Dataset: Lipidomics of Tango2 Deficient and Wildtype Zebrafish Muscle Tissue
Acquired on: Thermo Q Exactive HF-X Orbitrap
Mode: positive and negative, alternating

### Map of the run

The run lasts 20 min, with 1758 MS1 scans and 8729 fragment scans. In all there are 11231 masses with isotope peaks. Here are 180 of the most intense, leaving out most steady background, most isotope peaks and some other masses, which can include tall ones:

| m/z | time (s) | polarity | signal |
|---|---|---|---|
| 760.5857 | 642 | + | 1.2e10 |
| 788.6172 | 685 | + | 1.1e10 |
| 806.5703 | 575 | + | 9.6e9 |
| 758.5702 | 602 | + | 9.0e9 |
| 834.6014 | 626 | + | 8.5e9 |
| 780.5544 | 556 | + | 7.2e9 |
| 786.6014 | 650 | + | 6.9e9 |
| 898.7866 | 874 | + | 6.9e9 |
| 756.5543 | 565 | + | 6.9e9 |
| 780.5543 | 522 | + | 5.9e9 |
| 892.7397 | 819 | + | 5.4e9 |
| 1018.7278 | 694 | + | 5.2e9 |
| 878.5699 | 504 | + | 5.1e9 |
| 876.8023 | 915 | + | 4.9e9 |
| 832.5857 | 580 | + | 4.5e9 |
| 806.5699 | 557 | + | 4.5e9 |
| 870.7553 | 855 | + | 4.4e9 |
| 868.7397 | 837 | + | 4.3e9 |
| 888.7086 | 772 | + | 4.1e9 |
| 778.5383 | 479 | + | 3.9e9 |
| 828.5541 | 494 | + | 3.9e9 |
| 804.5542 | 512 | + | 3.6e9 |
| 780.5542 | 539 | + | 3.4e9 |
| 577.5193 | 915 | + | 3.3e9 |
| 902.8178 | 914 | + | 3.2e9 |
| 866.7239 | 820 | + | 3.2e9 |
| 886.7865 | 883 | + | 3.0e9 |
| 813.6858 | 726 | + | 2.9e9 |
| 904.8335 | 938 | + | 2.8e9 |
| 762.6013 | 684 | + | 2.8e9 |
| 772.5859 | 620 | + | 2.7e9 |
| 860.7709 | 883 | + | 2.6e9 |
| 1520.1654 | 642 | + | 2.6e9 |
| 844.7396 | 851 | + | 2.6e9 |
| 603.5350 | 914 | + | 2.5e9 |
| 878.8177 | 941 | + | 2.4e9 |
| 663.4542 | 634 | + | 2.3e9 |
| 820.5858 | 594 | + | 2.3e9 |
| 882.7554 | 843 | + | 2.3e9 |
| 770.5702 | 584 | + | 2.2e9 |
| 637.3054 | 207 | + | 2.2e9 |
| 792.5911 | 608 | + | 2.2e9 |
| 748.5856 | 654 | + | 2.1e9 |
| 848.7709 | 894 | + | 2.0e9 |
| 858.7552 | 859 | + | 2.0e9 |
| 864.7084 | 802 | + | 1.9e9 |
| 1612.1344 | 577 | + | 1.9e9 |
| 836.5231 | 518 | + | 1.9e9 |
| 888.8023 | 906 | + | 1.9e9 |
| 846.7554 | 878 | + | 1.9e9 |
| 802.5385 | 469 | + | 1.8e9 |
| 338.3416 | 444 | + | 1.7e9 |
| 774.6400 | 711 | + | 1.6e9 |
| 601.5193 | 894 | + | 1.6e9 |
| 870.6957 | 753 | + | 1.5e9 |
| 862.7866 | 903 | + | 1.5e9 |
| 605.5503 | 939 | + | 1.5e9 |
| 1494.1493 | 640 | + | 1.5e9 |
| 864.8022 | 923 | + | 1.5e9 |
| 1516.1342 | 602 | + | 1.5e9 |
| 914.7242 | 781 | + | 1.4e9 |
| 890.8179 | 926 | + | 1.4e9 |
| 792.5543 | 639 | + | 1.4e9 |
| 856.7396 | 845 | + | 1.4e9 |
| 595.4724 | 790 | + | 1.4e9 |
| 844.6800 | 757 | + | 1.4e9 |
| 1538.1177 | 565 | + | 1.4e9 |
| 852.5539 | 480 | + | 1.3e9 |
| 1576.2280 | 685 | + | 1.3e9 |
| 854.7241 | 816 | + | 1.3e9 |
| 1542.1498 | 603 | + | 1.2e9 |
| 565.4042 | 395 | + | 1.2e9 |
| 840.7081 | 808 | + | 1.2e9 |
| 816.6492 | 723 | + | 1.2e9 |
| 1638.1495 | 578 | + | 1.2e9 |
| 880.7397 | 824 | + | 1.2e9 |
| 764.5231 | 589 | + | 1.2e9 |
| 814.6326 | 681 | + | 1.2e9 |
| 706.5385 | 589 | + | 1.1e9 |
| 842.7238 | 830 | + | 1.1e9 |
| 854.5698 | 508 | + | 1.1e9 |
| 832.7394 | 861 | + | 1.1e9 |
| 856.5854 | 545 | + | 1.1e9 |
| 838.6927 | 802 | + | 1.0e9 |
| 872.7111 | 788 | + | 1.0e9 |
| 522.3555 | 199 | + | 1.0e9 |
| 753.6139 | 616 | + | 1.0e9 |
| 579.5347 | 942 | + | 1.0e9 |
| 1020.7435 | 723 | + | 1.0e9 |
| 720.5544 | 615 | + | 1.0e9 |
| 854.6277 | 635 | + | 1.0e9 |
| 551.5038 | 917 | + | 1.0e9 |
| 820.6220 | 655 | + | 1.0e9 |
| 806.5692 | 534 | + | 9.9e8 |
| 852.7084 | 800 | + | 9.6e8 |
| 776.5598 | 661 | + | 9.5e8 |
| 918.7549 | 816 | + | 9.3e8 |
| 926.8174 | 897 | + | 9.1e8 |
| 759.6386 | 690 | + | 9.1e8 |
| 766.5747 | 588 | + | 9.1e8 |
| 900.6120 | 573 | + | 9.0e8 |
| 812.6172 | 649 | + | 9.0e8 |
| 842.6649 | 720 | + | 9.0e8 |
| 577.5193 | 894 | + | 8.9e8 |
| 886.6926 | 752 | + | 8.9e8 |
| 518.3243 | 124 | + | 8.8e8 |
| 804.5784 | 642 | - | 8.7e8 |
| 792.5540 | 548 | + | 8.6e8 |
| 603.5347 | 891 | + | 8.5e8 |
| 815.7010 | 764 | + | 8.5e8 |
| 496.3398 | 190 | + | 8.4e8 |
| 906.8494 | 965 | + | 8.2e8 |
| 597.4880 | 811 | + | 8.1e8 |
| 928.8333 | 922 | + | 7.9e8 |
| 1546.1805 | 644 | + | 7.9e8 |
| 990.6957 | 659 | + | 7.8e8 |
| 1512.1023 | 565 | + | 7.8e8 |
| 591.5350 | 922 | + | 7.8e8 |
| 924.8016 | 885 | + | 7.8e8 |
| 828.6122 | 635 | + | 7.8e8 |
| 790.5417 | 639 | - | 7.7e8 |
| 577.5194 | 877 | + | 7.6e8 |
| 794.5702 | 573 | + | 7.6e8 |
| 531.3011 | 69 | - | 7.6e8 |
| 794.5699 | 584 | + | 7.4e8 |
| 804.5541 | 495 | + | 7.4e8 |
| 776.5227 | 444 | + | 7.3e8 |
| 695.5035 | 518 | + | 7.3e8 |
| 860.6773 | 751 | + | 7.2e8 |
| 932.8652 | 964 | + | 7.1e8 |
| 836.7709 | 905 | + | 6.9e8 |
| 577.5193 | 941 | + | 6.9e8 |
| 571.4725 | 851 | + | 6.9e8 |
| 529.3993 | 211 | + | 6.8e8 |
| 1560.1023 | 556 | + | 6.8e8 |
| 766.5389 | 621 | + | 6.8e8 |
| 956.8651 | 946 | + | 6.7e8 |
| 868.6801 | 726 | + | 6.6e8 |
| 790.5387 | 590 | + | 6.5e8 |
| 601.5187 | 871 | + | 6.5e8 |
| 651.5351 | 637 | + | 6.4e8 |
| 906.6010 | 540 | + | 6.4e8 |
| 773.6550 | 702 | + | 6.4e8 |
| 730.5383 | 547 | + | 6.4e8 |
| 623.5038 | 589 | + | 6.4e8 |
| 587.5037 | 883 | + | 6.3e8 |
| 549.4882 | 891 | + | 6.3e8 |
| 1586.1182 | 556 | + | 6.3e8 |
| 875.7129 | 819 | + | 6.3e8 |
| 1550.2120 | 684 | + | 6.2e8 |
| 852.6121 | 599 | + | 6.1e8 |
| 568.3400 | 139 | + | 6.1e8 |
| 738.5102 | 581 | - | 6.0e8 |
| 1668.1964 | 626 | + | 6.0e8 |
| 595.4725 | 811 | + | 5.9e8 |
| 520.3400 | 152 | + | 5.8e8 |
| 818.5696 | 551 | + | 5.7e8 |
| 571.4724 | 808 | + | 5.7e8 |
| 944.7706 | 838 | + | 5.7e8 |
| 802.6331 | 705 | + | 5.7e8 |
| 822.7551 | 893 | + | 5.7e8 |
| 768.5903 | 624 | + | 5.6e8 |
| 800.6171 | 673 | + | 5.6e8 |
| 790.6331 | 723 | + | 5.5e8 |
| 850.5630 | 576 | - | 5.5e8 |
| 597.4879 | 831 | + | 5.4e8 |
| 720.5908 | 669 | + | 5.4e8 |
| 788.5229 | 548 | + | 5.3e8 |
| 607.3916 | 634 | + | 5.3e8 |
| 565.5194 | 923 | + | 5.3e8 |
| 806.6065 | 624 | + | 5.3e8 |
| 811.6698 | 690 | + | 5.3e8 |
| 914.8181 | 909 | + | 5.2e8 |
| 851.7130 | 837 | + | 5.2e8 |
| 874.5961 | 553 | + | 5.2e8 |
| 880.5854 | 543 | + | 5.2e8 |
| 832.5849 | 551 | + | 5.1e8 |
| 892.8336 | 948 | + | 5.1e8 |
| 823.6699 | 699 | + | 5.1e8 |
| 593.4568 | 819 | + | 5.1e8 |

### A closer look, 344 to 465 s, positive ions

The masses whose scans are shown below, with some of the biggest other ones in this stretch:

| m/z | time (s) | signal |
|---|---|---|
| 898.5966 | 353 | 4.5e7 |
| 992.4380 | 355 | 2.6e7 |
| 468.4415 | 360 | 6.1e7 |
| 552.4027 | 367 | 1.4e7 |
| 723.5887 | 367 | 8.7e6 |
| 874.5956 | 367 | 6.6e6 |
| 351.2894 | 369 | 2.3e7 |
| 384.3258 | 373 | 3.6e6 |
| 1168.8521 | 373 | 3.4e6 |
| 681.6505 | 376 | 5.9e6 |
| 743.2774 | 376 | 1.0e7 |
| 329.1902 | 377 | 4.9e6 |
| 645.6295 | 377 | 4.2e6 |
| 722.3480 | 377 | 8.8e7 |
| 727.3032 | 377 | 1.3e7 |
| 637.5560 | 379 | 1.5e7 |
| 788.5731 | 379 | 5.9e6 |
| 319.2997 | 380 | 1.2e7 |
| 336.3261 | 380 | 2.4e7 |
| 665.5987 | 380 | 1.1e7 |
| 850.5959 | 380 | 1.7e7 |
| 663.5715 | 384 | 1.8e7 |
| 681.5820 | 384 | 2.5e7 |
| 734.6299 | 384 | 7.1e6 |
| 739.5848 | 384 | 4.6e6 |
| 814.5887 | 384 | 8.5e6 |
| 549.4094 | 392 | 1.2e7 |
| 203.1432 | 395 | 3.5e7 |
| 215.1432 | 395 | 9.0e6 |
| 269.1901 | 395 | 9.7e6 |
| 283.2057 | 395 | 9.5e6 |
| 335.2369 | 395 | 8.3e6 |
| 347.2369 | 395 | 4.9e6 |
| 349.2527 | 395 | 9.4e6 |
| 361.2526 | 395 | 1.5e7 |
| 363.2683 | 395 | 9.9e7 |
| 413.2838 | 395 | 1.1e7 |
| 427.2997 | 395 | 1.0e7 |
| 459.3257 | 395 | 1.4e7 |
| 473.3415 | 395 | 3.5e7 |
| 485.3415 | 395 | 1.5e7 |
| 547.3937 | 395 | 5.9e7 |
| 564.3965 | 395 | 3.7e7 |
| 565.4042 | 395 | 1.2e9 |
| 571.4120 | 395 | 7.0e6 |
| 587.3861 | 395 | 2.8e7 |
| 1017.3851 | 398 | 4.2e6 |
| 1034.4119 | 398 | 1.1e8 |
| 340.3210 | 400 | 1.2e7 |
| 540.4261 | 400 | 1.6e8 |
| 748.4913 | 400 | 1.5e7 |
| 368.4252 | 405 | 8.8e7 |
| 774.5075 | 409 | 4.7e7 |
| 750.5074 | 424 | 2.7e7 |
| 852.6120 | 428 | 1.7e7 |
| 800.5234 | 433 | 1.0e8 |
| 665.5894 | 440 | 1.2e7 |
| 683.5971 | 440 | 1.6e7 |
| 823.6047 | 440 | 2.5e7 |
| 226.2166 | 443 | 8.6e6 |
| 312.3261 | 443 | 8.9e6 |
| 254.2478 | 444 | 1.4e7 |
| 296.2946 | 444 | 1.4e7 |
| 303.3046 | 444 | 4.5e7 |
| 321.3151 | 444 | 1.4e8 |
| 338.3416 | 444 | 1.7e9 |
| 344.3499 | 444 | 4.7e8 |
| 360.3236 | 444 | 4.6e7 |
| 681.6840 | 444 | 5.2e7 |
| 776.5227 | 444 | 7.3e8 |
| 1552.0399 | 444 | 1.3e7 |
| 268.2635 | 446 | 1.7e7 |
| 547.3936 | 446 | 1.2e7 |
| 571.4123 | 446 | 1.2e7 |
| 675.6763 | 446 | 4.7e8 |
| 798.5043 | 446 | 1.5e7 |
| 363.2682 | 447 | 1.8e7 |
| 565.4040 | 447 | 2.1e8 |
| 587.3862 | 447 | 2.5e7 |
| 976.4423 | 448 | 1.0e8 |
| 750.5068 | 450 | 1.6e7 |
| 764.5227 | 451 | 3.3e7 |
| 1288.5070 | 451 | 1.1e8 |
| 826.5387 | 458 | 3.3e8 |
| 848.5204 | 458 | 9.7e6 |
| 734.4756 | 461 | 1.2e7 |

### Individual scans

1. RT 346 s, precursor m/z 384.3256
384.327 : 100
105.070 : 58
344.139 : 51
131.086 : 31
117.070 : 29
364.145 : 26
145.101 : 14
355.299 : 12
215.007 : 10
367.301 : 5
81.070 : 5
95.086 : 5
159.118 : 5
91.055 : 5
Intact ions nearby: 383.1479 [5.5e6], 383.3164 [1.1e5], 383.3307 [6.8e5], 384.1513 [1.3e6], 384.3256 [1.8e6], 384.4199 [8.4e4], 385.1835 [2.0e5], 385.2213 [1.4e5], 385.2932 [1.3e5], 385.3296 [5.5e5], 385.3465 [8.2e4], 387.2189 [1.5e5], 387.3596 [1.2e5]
Peaks explained: 131.086 C10H11+, 105.070 C8H9+. Best ion formula, uncertain: C26H42NO+.

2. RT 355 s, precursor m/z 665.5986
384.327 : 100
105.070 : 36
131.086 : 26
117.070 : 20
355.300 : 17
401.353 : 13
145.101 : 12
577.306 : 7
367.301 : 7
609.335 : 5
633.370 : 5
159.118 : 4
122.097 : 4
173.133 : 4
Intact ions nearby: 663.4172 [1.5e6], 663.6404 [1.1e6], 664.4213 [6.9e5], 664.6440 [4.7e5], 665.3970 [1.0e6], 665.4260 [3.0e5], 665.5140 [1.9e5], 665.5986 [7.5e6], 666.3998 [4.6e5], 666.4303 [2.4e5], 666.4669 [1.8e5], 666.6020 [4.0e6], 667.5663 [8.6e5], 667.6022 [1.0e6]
Peaks explained: 384.327 C26H42NO+, 105.070 C8H9+. Best ion formula, uncertain: C44H77N2O2+.
Chance of each structure for C44H76N2O2 [M+H]+: CCCCCCCCC=CCCCCCCCC(=O)NCc1cccc(CNC(=O)CCCCCCCC=CCCCCCCCC)c1: 10%; CCCCCCCCC=CCCCCCCCC(=O)NCc1ccc(CNC(=O)CCCCCCCC=CCCCCCCCC)cc1: 5%; not listed: 85%

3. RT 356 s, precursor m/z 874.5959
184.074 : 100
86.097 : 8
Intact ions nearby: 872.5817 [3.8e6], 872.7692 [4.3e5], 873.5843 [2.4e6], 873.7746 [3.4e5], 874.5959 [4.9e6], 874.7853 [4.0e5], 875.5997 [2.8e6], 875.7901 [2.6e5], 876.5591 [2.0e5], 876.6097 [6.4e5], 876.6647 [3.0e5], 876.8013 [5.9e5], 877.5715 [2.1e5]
Assigned product ions: 184.074 C5H15NO4P+, 86.097 C5H12N+. Probably PC 42:8;O, C50H84NO9P, as [M+H]+.

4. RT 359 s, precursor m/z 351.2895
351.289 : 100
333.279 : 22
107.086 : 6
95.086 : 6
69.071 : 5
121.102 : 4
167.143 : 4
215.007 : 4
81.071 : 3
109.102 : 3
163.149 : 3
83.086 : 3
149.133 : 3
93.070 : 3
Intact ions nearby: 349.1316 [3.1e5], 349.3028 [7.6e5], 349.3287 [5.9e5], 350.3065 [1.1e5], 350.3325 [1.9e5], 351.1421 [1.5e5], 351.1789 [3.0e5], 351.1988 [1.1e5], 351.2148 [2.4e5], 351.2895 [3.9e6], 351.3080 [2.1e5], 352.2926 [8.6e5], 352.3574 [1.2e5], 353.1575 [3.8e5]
Peaks explained: 107.086 C8H11+, 95.086 C7H11+. The ion is C22H39O3+.

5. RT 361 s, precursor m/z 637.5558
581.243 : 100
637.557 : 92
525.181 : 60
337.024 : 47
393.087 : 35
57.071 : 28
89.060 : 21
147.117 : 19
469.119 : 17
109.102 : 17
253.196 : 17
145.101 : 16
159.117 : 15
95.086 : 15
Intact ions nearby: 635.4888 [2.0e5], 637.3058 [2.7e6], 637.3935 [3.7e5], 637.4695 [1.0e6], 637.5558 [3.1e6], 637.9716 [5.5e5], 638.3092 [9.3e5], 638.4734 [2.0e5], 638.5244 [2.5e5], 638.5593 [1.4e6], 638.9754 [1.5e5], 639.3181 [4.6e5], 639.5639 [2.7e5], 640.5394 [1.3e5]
Best ion formula, uncertain: C43H73O3+. Another ion of the same compound would help confirm this. The spectrum may be mixed.

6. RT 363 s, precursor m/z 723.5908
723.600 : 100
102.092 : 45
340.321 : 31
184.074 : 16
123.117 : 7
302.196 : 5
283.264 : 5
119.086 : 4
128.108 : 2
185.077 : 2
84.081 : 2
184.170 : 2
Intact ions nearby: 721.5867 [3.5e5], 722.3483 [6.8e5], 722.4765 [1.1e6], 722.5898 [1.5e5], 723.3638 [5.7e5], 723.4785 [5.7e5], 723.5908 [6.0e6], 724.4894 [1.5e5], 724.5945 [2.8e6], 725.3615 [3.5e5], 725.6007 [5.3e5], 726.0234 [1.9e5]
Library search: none. No confident formula. By mass alone: 128.108 C7H14NO+, 123.117 C9H15+, 119.086 C9H11+, 102.092 C5H12NO+, 84.081 C5H10N+.

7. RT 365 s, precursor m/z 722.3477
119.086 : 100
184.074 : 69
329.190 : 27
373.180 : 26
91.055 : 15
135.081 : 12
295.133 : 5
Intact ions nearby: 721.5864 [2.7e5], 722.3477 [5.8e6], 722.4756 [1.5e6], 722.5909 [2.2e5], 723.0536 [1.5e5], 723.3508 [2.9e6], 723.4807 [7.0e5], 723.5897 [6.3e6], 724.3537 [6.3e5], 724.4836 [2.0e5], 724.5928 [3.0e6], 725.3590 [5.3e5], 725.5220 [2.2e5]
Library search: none. Tentative formulas, best first: C33H53N3NaO13+ 0.12. By mass alone: 119.086 C9H11+, 91.055 C7H7+.

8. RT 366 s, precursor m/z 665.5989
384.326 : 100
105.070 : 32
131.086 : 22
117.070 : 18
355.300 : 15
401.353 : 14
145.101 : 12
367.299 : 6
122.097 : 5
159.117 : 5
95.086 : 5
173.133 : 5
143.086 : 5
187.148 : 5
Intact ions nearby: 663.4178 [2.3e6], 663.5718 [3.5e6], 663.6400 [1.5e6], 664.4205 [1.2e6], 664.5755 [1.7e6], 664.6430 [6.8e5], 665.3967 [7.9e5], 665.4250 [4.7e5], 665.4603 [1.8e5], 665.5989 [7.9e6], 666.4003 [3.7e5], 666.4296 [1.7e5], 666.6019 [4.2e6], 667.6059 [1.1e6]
Assigned product ions: 384.326 C26H42NO+, 131.086 C10H11+, 117.070 C9H9+, 105.070 C8H9+. Best ion formula, uncertain: C44H77N2O2+.
Chance of each structure for C44H76N2O2 [M+H]+: CCCCCCCCC=CCCCCCCCC(=O)NCc1cccc(CNC(=O)CCCCCCCC=CCCCCCCCC)c1: 10%; CCCCCCCCC=CCCCCCCCC(=O)NCc1ccc(CNC(=O)CCCCCCCC=CCCCCCCCC)cc1: 5%; not listed: 85%

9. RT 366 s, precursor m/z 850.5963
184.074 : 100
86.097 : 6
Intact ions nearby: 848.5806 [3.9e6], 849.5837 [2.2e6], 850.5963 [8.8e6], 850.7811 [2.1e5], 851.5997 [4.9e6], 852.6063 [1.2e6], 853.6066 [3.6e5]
Assigned product ions: 184.074 C5H15NO4P+, 86.097 C5H12N+. Likely formula C48H84NO9P ([M+H]+, ion C48H85NO9P+).

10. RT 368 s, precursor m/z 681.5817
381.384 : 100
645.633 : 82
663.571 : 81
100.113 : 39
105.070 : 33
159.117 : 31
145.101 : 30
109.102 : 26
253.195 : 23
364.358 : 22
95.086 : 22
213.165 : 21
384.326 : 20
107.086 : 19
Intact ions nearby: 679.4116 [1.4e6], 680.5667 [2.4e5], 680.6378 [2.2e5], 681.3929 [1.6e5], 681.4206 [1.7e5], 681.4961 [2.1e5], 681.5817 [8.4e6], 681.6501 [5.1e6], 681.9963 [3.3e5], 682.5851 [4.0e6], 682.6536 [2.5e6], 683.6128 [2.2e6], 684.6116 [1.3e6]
Best ion formula, uncertain: C45H77O4+. Another ion of the same compound would help confirm this.

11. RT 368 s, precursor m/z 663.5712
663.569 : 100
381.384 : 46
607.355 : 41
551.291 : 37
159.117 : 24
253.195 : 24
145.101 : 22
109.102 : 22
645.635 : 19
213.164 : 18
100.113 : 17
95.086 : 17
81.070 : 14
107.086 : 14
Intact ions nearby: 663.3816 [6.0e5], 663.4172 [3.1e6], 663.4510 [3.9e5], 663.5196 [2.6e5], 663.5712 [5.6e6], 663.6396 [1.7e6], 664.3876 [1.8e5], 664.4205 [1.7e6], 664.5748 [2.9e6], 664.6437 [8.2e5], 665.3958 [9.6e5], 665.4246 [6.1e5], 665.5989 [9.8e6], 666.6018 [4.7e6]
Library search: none. No confident formula. By mass alone: 159.117 C12H15+, 145.101 C11H13+, 109.102 C8H13+, 100.113 C6H14N+, 95.086 C7H11+. The spectrum may be mixed.

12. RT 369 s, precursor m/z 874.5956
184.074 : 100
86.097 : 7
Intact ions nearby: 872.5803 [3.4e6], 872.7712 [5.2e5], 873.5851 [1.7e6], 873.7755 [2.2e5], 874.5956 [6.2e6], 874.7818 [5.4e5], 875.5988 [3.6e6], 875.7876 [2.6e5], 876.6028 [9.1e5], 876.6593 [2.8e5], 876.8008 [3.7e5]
Fragment formulas: 184.074 C5H15NO4P+, 86.097 C5H12N+. Probably PC 42:8;O, C50H84NO9P, as [M+H]+.

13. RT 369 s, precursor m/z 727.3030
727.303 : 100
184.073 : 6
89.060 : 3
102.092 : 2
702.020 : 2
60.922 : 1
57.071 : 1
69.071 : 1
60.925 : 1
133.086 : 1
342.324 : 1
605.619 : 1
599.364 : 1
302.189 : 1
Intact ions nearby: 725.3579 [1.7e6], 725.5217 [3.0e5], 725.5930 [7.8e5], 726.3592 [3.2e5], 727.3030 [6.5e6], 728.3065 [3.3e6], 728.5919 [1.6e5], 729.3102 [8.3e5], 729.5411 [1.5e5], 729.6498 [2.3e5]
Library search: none. No confident formula. By mass alone: 133.086 C6H13O3+, 102.092 C5H12NO+, 89.060 C4H9O2+, 69.071 C5H9+, 57.071 C4H9+. Often a marker: 133.086 (polyethylene glycol unit), 89.060 (polyethylene glycol unit); isomers are possible.

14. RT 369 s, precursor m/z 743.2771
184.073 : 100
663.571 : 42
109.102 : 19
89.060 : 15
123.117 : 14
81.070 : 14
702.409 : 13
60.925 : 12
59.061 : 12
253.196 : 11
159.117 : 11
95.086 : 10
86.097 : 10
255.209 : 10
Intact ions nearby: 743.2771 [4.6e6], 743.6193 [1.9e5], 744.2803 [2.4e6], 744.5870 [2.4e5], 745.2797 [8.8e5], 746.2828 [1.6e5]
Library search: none. No confident formula. By mass alone: 123.117 C9H15+, 109.102 C8H13+, 89.060 C4H9O2+, 81.070 C6H9+, 59.061 C2H7N2+.

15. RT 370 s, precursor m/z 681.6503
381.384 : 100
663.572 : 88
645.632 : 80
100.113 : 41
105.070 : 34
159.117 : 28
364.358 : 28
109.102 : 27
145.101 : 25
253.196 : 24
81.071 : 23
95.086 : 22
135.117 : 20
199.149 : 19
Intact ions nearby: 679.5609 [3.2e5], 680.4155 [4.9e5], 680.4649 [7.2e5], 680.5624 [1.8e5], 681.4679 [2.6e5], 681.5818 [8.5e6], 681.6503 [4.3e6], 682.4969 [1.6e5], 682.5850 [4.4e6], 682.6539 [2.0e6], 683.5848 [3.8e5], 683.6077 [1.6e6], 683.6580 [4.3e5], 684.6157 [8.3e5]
Likely formula C42H84N2O4 ([M+H]+, ion C42H85N2O4+). This scan alone may not settle the call. The spectrum may be mixed.
Chance of each structure for C42H84N2O4 [M+H]+: CCCCCCC(O)CCCCCCCCCCC(=O)NCCCCCCNC(=O)CCCCCCCCCCC(O)CCCCCC: 15%; not listed: 85%

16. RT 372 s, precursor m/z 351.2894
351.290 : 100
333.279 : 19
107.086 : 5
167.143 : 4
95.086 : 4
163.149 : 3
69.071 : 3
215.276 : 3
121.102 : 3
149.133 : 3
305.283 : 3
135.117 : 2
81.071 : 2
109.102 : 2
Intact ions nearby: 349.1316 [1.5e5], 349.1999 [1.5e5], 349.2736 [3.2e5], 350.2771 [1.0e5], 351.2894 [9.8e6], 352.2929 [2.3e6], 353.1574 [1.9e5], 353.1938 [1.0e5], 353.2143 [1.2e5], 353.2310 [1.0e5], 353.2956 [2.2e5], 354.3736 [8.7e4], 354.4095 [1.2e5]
Peaks explained: 167.143 C11H19O+, 163.149 C12H19+, 121.102 C9H13+, 107.086 C8H11+, 95.086 C7H11+, 69.071 C5H9+. The ion is C22H39O3+.

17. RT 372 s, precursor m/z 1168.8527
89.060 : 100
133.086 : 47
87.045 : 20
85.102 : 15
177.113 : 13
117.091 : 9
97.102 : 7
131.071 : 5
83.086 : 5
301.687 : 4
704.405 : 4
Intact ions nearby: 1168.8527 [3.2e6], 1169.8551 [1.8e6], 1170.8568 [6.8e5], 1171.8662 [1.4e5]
Peaks explained: 133.086 C6H13O3+, 89.060 C4H9O2+, 87.045 C4H7O2+, 85.102 C6H13+. Tentatively CCCCCCCCCCCCCCCCCCOCCOCCOCCOCCOCCOCCOCCOCCOCCOCCOCCOCCOCCOCCOCCOCCOCCOCCOCCOCCO or a related isomer (C58H118O21, [M+NH4]+).

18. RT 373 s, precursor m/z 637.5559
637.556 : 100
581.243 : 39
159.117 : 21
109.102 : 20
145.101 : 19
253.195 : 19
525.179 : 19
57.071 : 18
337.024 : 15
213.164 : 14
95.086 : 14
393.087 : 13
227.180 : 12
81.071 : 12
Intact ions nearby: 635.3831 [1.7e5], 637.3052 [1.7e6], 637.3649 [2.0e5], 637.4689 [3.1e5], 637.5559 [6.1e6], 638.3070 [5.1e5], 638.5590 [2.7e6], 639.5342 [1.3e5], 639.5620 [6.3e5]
Best ion formula, uncertain: C43H73O3+. Another ion of the same compound would help confirm this.

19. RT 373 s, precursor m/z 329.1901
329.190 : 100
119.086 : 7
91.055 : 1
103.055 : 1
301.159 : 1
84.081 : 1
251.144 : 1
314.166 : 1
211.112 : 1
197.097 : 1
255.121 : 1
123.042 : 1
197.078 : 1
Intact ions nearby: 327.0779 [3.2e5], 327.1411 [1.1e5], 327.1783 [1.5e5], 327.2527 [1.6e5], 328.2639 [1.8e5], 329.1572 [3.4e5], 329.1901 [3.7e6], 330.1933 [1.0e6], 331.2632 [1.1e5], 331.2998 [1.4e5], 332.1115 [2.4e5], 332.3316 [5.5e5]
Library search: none. No confident formula. Neutral losses: C2H4 to 301.159, C6H6 to 251.144. By mass alone: 119.086 C9H11+, 103.055 C8H7+, 91.055 C7H7+, 84.081 C5H10N+. Often a marker: 91.055 (benzyl or tropylium); isomers are possible.

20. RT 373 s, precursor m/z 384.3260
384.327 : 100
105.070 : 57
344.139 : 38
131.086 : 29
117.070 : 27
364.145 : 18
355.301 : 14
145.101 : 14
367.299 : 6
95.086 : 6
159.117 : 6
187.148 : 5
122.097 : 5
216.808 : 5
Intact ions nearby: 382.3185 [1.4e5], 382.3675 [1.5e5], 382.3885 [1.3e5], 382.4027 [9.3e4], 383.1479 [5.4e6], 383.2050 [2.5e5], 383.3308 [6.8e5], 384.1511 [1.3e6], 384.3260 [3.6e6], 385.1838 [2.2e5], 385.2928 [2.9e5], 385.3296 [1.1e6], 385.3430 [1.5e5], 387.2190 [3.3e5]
Assigned product ions: 355.301 C25H39O+, 131.086 C10H11+, 117.070 C9H9+, 105.070 C8H9+. Best ion formula, uncertain: C26H42NO+.

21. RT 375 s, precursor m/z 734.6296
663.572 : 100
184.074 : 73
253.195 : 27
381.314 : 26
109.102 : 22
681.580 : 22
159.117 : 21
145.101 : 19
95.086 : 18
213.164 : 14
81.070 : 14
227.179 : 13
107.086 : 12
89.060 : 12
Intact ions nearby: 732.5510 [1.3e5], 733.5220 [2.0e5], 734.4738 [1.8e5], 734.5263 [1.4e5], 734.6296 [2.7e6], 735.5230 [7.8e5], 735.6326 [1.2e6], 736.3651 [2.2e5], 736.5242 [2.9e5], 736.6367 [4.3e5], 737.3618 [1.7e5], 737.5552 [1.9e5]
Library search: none. No confident formula. By mass alone: 145.101 C11H13+, 109.102 C8H13+, 107.086 C8H11+, 95.086 C7H11+, 81.070 C6H9+.

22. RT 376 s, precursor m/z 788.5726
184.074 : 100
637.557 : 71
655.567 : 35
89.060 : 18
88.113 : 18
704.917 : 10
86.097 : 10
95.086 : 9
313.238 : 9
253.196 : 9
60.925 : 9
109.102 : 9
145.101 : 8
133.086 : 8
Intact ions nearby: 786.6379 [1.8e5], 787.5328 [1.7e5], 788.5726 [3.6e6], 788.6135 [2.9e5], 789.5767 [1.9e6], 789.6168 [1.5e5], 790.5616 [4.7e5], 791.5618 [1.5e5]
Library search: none. No confident formula. By mass alone: 109.102 C8H13+, 95.086 C7H11+, 89.060 C4H9O2+, 88.113 C5H14N+, 86.097 C5H12N+. Often a marker: 89.060 (polyethylene glycol unit); isomers are possible.

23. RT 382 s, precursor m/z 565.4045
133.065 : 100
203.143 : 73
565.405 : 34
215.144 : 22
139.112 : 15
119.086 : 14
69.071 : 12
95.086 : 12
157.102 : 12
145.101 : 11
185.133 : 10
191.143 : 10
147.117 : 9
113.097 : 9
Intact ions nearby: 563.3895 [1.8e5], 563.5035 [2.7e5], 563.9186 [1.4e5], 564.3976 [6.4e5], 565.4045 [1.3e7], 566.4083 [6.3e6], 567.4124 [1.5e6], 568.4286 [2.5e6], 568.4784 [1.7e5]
Assigned product ions: 203.143 C14H19O+, 133.065 C9H9O+. Neutral formula C40H52O2 ([M+H]+); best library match Canthaxanthin (Euglenanone), SMILES CC(C=CC1=C(C)C(=O)CCC1(C)C)=CC=CC(C)=CC=CC=C(C)C=CC=C(C)C=CC1=C(C)C(=O)CCC1(C)C.

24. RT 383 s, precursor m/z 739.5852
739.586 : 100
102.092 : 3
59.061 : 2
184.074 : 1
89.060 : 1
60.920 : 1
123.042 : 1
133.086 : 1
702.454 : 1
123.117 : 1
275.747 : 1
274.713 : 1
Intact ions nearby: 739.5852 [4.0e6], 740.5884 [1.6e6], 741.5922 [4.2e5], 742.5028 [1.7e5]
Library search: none. No confident formula. By mass alone: 133.086 C6H13O3+, 123.117 C9H15+, 102.092 C5H12NO+, 89.060 C4H9O2+, 59.061 C2H7N2+. Often a marker: 133.086 (polyethylene glycol unit), 89.060 (polyethylene glycol unit); isomers are possible.

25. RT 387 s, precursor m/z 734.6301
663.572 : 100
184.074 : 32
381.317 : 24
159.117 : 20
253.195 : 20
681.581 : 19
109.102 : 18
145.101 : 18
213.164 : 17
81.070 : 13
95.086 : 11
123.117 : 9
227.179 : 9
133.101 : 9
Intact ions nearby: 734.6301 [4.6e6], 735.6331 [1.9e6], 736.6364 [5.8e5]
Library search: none. No confident formula. By mass alone: 159.117 C12H15+, 145.101 C11H13+, 109.102 C8H13+, 95.086 C7H11+, 81.070 C6H9+.

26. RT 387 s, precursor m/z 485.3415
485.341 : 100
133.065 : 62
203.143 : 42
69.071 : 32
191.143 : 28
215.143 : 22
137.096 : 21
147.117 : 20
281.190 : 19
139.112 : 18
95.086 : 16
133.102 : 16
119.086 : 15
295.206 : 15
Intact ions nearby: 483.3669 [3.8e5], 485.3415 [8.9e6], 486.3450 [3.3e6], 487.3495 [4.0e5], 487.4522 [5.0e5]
Fragments: 215.143 C15H19O+, 203.143 C14H19O+, 191.143 C13H19O+, 137.096 C9H13O+, 133.065 C9H9O+, 69.071 C5H9+. Best ion formula, uncertain: C34H45O2+.

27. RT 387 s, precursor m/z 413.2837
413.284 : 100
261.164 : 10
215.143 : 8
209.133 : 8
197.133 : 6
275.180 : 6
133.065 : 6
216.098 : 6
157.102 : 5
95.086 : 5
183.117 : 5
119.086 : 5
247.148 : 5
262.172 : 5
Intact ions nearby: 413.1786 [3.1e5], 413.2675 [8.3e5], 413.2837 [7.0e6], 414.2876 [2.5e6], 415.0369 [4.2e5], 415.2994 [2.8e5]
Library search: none. No confident formula. By mass alone: 157.102 C12H13+, 119.086 C9H11+, 95.086 C7H11+.

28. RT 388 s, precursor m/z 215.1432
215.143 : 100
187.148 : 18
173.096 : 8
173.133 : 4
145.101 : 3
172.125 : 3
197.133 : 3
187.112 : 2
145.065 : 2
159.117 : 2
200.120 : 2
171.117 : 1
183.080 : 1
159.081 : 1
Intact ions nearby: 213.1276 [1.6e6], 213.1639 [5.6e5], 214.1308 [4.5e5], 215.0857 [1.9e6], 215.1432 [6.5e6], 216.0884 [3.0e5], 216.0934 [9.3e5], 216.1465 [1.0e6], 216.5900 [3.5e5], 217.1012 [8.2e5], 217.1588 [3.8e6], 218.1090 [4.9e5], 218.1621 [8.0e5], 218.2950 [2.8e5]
Elutes with scan 23, which has this ion among its fragments, so it may be a piece formed before the scan. Without that clue: Best ion formula, uncertain: C15H19O+. This spectrum alone may not be enough to confirm it.

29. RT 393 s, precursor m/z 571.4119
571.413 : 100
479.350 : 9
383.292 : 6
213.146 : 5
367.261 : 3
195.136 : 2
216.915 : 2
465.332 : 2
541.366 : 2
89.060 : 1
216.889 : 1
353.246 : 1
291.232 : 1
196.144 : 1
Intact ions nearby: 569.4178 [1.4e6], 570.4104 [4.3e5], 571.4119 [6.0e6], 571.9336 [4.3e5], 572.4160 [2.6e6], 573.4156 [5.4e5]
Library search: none. No confident formula. By mass alone: 89.060 C4H9O2+.

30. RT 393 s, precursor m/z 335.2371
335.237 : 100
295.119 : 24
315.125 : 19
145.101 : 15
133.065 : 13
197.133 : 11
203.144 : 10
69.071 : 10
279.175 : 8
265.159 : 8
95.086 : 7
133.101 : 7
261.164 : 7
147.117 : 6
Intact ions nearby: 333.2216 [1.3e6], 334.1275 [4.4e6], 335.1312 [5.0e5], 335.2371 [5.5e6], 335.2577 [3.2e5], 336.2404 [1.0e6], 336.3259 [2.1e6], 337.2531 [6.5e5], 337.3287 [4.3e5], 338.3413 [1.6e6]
Best ion formula, uncertain: C24H31O+. This spectrum alone may not be enough to confirm it.

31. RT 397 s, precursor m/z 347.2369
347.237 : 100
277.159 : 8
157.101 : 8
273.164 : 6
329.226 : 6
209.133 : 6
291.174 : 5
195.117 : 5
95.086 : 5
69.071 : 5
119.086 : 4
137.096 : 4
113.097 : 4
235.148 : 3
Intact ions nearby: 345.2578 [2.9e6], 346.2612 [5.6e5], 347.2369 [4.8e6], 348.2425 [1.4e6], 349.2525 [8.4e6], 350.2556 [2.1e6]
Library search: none. No confident formula. Neutral losses: C4H8 to 291.174. By mass alone: 137.096 C9H13O+, 119.086 C9H11+, 113.097 C7H13O+, 95.086 C7H11+, 69.071 C5H9+.

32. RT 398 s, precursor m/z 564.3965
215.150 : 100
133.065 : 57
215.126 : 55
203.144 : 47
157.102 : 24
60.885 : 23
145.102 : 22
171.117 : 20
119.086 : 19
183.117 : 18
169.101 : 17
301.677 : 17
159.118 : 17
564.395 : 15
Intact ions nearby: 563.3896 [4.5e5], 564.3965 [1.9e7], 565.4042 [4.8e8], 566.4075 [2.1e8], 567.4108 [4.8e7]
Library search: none. No confident formula. By mass alone: 171.117 C13H15+, 169.101 C13H13+, 157.102 C12H13+, 145.102 C11H13+, 119.086 C9H11+.

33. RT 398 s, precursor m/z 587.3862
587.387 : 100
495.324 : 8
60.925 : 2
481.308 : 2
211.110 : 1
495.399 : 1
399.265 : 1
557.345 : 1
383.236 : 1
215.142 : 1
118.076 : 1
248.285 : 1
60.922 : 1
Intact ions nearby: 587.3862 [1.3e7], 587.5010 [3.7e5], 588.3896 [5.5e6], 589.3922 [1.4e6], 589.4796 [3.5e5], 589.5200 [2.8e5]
This mass peaks at the same time as that of scan 23, and together they fit one molecule, C40H52O2, as [M+H]+ there and [M+Na]+ here. [M+Na]+ of C40H52O2: Canthaxanthin (Euglenanone), CC(C=CC=C(C)C=CC1=C(C)C(=O)CCC1(C)C)=CC=CC=C(C)C=CC=C(C)C=CC1=C(C)C(=O)CCC1(C)C, or an isomer much like it. Class: Prenol lipids. Another ion of the same compound would help confirm this.

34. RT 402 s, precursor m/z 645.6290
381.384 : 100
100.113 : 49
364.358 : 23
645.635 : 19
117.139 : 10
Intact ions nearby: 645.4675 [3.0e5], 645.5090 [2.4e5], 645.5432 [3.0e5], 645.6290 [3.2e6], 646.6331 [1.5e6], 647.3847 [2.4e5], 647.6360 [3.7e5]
This mass peaks at the same time as that of scan 15, and together they fit one molecule, C42H84N2O4, as [M+H]+ there and [M+H-2H2O]+ here. That would make the ion C42H81N2O2+.

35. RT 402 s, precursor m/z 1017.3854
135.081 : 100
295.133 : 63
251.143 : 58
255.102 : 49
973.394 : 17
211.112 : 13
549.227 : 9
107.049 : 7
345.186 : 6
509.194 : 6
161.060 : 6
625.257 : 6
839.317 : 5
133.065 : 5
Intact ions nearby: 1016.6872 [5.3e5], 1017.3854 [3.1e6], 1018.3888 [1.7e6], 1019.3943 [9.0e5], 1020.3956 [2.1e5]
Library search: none. No confident formula. By mass alone: 135.081 C9H11O+, 107.049 C7H7O+.

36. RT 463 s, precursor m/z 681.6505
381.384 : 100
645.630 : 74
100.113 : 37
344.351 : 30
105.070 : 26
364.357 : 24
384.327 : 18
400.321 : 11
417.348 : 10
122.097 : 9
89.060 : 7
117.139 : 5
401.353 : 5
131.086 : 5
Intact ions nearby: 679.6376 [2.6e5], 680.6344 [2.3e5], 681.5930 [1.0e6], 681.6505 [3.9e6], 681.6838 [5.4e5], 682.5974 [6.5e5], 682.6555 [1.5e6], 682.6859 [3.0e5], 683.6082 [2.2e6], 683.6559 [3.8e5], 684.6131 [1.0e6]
Assigned ions: 645.630 C42H81N2O2+, 381.384 C24H49N2O+. Likely formula C42H84N2O4 ([M+H]+, ion C42H85N2O4+).

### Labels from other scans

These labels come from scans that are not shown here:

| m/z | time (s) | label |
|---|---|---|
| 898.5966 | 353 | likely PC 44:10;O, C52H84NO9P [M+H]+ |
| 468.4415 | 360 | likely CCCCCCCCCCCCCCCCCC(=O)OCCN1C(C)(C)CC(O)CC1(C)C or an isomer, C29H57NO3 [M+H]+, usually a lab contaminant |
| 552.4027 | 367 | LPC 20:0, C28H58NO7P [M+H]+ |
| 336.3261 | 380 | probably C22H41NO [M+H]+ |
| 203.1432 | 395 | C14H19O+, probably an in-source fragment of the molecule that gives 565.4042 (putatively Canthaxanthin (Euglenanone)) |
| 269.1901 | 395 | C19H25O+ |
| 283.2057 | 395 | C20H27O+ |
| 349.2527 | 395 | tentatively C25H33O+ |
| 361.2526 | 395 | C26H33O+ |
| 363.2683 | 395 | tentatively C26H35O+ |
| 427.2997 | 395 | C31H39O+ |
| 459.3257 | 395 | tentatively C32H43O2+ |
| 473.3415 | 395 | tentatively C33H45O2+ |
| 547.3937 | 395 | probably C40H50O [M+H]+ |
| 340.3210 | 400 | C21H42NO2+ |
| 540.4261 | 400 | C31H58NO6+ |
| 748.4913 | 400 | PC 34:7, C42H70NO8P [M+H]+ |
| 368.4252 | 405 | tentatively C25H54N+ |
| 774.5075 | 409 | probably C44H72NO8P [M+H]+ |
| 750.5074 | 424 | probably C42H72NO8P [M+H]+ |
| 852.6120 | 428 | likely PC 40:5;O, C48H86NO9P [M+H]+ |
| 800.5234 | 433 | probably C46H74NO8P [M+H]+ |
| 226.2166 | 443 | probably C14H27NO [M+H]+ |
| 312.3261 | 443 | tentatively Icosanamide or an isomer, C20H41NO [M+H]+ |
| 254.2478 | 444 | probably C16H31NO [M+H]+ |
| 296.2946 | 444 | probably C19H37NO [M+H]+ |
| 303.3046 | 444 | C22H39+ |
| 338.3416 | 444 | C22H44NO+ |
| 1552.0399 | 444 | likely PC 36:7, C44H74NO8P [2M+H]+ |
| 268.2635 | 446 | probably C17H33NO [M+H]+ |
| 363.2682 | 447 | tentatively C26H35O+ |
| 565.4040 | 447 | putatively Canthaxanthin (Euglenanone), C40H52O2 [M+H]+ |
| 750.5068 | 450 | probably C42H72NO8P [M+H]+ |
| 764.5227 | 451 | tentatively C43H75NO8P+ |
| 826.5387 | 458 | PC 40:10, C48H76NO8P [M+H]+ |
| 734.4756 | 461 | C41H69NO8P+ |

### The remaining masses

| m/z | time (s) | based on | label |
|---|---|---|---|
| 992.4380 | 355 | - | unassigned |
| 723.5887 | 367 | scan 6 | unassigned |
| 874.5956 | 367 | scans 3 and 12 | likely PC 42:8;O, C50H84NO9P [M+H]+ |
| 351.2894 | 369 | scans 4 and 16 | C22H39O3+ |
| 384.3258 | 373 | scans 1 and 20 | tentatively C26H42NO+ |
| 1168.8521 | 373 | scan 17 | tentatively CCCCCCCCCCCCCCCCCCOCCOCCOCCOCCOCCOCCOCCOCCOCCOCCOCCOCCOCCOCCOCCOCCOCCOCCOCCOCCO or an isomer, C58H118O21 [M+NH4]+, usually a lab contaminant |
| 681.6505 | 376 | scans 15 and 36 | probably C42H84N2O4 [M+H]+ (the spectrum may be mixed) |
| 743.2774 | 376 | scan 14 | unassigned |
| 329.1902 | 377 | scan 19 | unassigned |
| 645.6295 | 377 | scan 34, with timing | probably [M+H-2H2O]+ of the molecule that gives 681.6505 (C42H84N2O4) |
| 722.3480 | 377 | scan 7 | unassigned |
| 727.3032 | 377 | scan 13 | unassigned |
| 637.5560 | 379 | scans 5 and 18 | tentatively C43H73O3+ (the spectrum may be mixed) |
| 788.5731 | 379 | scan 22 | unassigned |
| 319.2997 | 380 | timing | probably [M+H-NH3]+ of the molecule that gives 336.3261 (C22H41NO) |
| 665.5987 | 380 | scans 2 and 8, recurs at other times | tentatively C44H77N2O2+ (perhaps background, or a peak's tail) |
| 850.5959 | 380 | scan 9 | probably C48H84NO9P [M+H]+ |
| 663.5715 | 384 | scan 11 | unassigned |
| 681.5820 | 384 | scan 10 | tentatively C45H77O4+ |
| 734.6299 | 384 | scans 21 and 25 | unassigned |
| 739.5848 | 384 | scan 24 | unassigned |
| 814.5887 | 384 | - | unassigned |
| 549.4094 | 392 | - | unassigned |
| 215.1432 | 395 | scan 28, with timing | C15H19O+, probably an in-source fragment of the molecule that gives 565.4042 (putatively Canthaxanthin (Euglenanone)) |
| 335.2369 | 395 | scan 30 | tentatively C24H31O+ |
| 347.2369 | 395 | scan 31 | unassigned |
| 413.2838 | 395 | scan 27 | unassigned |
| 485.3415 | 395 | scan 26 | tentatively C34H45O2+ |
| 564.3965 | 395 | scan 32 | unassigned |
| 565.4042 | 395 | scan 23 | putatively Canthaxanthin (Euglenanone), C40H52O2 [M+H]+ |
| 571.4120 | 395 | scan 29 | unassigned |
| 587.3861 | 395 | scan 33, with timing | probably [M+Na]+ of the molecule that gives 565.4042 (putatively Canthaxanthin (Euglenanone)) |
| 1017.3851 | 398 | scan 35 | unassigned |
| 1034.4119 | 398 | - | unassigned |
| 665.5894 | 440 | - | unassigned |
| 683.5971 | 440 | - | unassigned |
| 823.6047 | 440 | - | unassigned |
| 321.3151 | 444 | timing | probably [M+H-NH3]+ of the molecule that gives 338.3416 (C22H43NO) |
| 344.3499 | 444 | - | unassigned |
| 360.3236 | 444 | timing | probably [M+Na]+ of the molecule that gives 338.3416 (C22H43NO) |
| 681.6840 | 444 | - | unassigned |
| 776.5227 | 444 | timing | probably [M+H]+ of the molecule that gives 1552.0399 (likely PC 36:7) |
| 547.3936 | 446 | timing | probably [M+H-H2O]+ of the molecule that gives 565.4040 (putatively Canthaxanthin (Euglenanone)) |
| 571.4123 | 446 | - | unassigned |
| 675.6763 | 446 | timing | probably [2M+H]+ of the molecule that gives 338.3416 (C22H43NO) |
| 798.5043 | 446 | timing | probably [M+Na]+ of the molecule that gives 1552.0399 (likely PC 36:7) |
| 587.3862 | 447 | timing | probably [M+Na]+ of the molecule that gives 565.4040 (putatively Canthaxanthin (Euglenanone)) |
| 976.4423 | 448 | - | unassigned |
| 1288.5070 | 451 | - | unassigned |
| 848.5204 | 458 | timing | probably [M+Na]+ of the molecule that gives 826.5387 (PC 40:10) |

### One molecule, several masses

- At 376 s, 2 masses probably come from one molecule, C42H84N2O4: 681.6505 [M+H]+ and 645.6295 [M+H-2H2O]+.
- At 380 s, 2 masses probably come from one molecule, C22H41NO: 336.3261 [M+H]+ and 319.2997 [M+H-NH3]+.
- At 395 s, 4 masses probably come from one molecule, putatively Canthaxanthin (Euglenanone) (C40H52O2): 565.4042 [M+H]+, 587.3861 [M+Na]+, 203.1432 fragment and 215.1432 fragment.
- At 444 s, 3 masses probably come from one molecule, likely PC 36:7 (C44H74NO8P): 1552.0399 [2M+H]+, 776.5227 [M+H]+ and 798.5043 [M+Na]+.
- At 444 s, 4 masses probably come from one molecule, C22H43NO: 338.3416 [M+H]+, 360.3236 [M+Na]+, 675.6763 [2M+H]+ and 321.3151 [M+H-NH3]+.
- At 447 s, 3 masses probably come from one molecule, putatively Canthaxanthin (Euglenanone) (C40H52O2): 565.4040 [M+H]+, 587.3862 [M+Na]+ and 547.3936 [M+H-H2O]+.
- At 458 s, 2 masses probably come from one molecule, PC 40:10 (C48H76NO8P): 826.5387 [M+H]+ and 848.5204 [M+Na]+.